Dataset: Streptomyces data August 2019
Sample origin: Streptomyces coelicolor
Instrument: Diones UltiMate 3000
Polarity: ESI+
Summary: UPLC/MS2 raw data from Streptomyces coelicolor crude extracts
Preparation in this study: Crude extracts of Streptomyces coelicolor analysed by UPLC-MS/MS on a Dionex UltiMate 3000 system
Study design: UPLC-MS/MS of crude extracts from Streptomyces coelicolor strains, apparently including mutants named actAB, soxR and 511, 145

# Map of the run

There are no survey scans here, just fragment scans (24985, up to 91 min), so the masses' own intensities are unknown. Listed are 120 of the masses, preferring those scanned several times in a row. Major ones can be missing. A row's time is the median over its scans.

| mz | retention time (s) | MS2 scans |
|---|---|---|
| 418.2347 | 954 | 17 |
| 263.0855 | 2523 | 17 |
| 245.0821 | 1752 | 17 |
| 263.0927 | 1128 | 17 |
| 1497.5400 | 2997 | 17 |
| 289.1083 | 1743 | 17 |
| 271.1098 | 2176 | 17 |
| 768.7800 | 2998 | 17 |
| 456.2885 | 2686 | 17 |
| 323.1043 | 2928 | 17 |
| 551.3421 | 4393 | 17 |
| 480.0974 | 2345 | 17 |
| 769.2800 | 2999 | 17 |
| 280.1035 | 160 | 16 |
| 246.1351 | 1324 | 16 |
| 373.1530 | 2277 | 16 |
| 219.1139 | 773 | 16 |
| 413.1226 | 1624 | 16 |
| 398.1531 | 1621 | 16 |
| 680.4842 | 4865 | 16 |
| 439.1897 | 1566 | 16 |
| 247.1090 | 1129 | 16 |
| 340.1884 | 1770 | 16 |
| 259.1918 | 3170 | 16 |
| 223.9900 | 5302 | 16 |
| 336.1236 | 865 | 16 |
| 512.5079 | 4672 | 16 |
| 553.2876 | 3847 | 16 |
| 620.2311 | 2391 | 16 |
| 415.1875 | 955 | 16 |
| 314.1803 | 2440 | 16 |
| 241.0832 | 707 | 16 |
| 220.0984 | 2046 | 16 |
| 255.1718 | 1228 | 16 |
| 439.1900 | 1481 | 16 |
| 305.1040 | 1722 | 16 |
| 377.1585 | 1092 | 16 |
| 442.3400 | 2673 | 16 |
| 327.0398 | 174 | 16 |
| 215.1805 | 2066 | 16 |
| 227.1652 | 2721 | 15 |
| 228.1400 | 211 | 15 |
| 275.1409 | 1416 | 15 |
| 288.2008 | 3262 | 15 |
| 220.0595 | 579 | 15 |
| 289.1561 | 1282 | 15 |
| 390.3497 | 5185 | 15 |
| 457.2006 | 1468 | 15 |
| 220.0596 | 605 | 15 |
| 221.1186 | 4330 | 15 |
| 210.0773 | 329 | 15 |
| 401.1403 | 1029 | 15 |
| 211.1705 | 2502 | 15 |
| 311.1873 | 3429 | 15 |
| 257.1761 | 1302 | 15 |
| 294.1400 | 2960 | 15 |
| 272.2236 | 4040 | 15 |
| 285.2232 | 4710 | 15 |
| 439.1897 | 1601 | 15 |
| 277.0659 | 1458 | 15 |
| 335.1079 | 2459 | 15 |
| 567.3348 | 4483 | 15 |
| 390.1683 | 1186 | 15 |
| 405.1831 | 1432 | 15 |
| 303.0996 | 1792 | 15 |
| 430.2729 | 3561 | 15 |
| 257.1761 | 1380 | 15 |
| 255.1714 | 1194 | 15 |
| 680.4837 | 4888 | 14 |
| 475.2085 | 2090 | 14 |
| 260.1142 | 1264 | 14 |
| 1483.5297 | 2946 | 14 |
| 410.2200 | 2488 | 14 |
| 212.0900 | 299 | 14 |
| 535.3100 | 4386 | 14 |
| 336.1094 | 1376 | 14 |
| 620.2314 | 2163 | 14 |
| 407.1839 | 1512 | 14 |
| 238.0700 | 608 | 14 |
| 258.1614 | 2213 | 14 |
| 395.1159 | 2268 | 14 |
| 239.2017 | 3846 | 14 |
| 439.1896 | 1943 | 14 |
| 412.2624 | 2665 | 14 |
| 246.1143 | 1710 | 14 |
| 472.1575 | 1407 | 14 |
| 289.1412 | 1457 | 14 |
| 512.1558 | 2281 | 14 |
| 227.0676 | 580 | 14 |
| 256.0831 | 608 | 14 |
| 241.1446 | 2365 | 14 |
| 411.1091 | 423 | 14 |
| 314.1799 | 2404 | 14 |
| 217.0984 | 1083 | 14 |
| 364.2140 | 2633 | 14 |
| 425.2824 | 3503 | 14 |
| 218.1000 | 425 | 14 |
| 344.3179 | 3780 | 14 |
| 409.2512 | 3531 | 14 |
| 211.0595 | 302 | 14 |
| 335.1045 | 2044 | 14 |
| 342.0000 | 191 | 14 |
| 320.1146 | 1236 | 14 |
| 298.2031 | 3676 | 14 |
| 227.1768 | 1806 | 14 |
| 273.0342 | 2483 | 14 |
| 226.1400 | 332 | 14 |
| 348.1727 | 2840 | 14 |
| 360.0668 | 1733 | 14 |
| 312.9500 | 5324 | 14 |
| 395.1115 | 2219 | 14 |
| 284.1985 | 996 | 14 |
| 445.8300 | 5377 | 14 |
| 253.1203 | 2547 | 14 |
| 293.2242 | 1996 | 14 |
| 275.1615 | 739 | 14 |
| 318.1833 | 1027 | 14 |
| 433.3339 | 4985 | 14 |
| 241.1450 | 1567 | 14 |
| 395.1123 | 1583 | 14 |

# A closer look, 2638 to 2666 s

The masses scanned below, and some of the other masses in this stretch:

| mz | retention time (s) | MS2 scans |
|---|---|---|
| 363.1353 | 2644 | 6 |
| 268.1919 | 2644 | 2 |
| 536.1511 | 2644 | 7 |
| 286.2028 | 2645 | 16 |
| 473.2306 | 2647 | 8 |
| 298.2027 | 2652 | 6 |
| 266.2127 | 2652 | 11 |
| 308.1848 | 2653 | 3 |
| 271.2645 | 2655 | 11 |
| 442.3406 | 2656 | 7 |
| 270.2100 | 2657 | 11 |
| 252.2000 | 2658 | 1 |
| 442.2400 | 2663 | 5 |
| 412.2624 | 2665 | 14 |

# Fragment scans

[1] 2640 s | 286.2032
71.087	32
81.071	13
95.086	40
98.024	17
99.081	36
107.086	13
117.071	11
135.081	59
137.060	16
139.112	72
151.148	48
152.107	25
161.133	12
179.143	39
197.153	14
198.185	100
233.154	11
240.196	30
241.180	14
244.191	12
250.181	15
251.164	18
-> Fragments: 198.185 C12H24NO+, 139.112 C9H15O+, 135.081 C9H11O+. Ion formula C15H28NO4+; adduct and structure open. (p = 1.00)

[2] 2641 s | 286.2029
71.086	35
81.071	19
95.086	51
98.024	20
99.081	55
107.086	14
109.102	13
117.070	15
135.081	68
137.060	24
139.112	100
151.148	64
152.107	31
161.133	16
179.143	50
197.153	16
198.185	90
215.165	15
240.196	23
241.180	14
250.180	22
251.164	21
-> Fragments: 198.185 C12H24NO+, 151.148 C11H19+, 139.112 C9H15O+, 135.081 C9H11O+. Ion formula C15H28NO4+; adduct and structure open. (p = 1.00)

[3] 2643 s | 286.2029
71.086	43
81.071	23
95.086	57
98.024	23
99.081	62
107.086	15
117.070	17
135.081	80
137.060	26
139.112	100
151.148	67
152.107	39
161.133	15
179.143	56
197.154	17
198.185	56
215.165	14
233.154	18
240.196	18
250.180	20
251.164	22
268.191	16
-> Peaks explained: 139.112 C9H15O+, 135.081 C9H11O+. Ion formula C15H28NO4+; adduct and structure open. (p = 1.00)

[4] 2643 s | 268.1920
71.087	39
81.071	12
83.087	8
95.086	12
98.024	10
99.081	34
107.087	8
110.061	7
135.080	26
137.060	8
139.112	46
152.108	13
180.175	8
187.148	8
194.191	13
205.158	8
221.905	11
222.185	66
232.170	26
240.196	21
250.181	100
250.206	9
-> Assigned ions: 250.181 C15H24NO2+, 222.185 C14H24NO+. Ion formula C15H26NO3+; adduct and structure open. (p = 0.99)

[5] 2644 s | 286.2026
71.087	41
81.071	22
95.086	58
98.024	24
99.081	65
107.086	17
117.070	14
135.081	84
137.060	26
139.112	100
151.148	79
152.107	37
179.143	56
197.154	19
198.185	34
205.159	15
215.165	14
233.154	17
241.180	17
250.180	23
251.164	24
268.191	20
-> Assigned product ions: 151.148 C11H19+, 139.112 C9H15O+, 135.081 C9H11O+. Ion formula C15H28NO4+; adduct and structure open. (p = 1.00)

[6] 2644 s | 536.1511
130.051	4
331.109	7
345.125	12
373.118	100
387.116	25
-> Tentative composition C27H26N3O7S+. (p = 0.68)

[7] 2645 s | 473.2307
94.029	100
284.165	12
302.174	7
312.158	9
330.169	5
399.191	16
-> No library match. Candidate ion formulas, none certain: C25H33N2O7+ 0.37. Small ions: 94.029 C5H4NO+.

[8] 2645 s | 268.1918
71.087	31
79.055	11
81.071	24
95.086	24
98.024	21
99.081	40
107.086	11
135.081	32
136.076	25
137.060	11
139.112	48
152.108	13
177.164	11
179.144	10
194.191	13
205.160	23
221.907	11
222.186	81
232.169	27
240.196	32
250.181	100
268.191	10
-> Peaks explained: 250.181 C15H24NO2+, 222.186 C14H24NO+. Ion formula C15H26NO3+; adduct and structure open. (p = 0.99)

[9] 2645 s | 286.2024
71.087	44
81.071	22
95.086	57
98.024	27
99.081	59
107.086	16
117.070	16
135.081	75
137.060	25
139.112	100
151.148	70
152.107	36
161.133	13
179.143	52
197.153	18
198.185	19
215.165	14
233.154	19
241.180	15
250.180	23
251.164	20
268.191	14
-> Peaks explained: 179.143 C12H19O+, 151.148 C11H19+, 139.112 C9H15O+, 135.081 C9H11O+, 99.081 C6H11O+, 95.086 C7H11+. Ion formula C15H28NO4+; adduct and structure open. (p = 1.00)

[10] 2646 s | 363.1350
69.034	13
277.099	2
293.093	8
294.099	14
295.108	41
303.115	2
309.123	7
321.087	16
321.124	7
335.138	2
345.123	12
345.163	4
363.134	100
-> Assigned ions: 345.123 C21H17N2O3+, 321.124 C19H17N2O3+, 321.087 C18H13N2O4+, 295.108 C17H15N2O3+, 293.093 C17H13N2O3+, 69.034 C4H5O+. Likely formula C21H18N2O4 ([M+H]+, ion C21H19N2O4+). (p = 0.79)

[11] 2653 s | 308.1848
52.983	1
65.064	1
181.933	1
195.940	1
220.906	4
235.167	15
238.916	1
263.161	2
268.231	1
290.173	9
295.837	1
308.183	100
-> Likely formula C15H27NO4 ([M+Na]+, ion C15H27NNaO4+). Another ion of the same compound would help confirm this. (p = 0.88)

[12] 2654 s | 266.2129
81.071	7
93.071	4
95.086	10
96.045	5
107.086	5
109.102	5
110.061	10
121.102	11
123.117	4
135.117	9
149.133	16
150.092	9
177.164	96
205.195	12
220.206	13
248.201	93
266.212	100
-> Fragments: 248.201 C16H26NO+, 177.164 C13H21+. Likely formula C16H27NO2 ([M+H]+, ion C16H28NO2+). (p = 0.79)

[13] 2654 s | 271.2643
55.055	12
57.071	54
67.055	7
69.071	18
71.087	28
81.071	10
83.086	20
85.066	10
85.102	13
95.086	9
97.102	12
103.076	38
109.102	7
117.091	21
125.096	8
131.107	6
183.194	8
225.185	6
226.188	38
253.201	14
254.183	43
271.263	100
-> Likely formula C17H34O2 ([M+H]+, ion C17H35O2+). (p = 0.99)

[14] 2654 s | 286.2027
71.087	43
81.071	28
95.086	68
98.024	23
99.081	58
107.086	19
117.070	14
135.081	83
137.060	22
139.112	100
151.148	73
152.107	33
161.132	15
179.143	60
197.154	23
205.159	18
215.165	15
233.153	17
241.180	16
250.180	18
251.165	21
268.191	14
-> Fragment formulas: 151.148 C11H19+, 139.112 C9H15O+, 135.081 C9H11O+, 95.086 C7H11+. Ion formula C15H28NO4+; adduct and structure open. (p = 1.00)

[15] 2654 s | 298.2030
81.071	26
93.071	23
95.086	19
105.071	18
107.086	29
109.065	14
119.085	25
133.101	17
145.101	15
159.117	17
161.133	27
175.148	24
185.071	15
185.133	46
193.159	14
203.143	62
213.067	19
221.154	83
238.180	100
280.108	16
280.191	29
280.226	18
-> Peaks explained: 238.180 C14H24NO2+, 221.154 C14H21O2+, 203.143 C14H19O+. Ion formula C16H28NO4+; adduct and structure open. (p = 1.00)

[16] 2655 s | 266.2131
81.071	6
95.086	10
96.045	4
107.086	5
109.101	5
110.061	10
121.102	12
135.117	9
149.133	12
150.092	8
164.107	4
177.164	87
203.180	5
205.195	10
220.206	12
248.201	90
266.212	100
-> Fragments: 248.201 C16H26NO+, 177.164 C13H21+. Likely formula C16H27NO2 ([M+H]+, ion C16H28NO2+). (p = 0.79)

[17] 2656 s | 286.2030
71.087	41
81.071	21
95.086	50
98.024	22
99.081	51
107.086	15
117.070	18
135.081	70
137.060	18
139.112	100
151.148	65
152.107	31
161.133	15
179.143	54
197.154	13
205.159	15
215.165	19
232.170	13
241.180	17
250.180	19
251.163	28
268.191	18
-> Fragments: 151.148 C11H19+, 139.112 C9H15O+, 135.081 C9H11O+. Ion formula C15H28NO4+; adduct and structure open. (p = 1.00)

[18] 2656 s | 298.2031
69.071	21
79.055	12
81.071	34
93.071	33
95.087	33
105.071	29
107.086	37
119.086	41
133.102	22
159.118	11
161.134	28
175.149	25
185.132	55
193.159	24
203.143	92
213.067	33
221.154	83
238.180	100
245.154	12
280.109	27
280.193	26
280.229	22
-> Assigned product ions: 238.180 C14H24NO2+, 221.154 C14H21O2+, 203.143 C14H19O+, 185.132 C14H17+. Ion formula C16H28NO4+; adduct and structure open. (p = 1.00)

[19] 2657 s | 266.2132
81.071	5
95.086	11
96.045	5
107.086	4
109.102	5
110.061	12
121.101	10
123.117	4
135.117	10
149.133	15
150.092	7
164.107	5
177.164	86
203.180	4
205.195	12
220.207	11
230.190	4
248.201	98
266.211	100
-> Likely formula C16H27NO2 ([M+H]+, ion C16H28NO2+). (p = 0.79)

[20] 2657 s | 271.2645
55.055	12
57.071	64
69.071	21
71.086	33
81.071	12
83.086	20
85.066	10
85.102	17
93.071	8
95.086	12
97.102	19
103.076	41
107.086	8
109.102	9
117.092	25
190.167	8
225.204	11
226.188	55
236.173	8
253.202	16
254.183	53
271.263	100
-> Fragment formulas: 103.076 C5H11O2+, 57.071 C4H9+. Likely formula C17H34O2 ([M+H]+, ion C17H35O2+). (p = 0.99)

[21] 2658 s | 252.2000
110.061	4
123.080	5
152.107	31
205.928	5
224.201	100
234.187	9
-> Assigned product ions: 234.187 C15H24NO+, 224.201 C14H26NO+, 152.107 C9H14NO+, 123.080 C8H11O+, 110.061 C6H8NO+. Tentative composition C15H26NO2+. (p = 0.77)

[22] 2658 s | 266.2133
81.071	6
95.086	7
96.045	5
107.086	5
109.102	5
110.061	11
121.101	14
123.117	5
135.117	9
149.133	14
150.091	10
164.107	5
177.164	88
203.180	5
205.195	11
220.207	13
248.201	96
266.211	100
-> Likely formula C16H27NO2 ([M+H]+, ion C16H28NO2+). (p = 0.79)

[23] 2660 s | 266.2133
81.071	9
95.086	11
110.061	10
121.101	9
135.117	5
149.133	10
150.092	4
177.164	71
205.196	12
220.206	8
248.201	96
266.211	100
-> Fragments: 248.201 C16H26NO+, 205.196 C15H25+, 177.164 C13H21+. Likely formula C16H27NO2 ([M+H]+, ion C16H28NO2+). (p = 0.79)

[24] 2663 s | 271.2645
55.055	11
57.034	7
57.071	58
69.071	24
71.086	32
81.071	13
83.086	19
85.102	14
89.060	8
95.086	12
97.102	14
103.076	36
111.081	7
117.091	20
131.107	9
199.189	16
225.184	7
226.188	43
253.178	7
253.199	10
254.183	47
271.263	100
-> Fragments: 103.076 C5H11O2+, 57.071 C4H9+. Likely formula C17H34O2 ([M+H]+, ion C17H35O2+). (p = 0.99) Likely class: Fatty Acyls.

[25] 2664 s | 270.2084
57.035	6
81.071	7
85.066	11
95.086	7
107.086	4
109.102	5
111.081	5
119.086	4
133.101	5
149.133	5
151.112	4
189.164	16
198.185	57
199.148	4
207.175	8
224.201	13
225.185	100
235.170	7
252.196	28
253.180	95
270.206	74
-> Assigned ions: 253.180 C15H25O3+, 225.185 C14H25O2+. Ion formula C15H28NO3+; adduct and structure open. (p = 1.00)

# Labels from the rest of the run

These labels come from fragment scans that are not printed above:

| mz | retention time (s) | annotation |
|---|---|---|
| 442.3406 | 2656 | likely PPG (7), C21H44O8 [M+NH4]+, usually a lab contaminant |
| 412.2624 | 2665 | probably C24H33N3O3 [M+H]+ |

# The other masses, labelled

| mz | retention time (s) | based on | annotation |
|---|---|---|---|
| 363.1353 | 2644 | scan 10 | probably C21H18N2O4 [M+H]+ |
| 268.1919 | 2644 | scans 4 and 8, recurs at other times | C15H26NO3+ (perhaps background, or a peak's tail) |
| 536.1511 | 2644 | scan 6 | tentatively C27H26N3O7S+ |
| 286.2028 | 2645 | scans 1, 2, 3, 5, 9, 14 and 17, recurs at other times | C15H28NO4+ (perhaps background, or a peak's tail) |
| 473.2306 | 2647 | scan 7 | unknown |
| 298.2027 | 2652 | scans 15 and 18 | C16H28NO4+ |
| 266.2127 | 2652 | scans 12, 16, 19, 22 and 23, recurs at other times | probably C16H27NO2 [M+H]+ (perhaps background, or a peak's tail) |
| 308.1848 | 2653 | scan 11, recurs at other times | probably C15H27NO4 [M+Na]+ (perhaps background, or a peak's tail) |
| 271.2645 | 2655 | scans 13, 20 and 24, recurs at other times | probably C17H34O2 [M+H]+ (perhaps background, or a peak's tail) |
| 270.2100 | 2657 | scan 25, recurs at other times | C15H28NO3+ (perhaps background, or a peak's tail) |
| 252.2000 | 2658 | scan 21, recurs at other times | tentatively C15H26NO2+ (perhaps background, or a peak's tail) |
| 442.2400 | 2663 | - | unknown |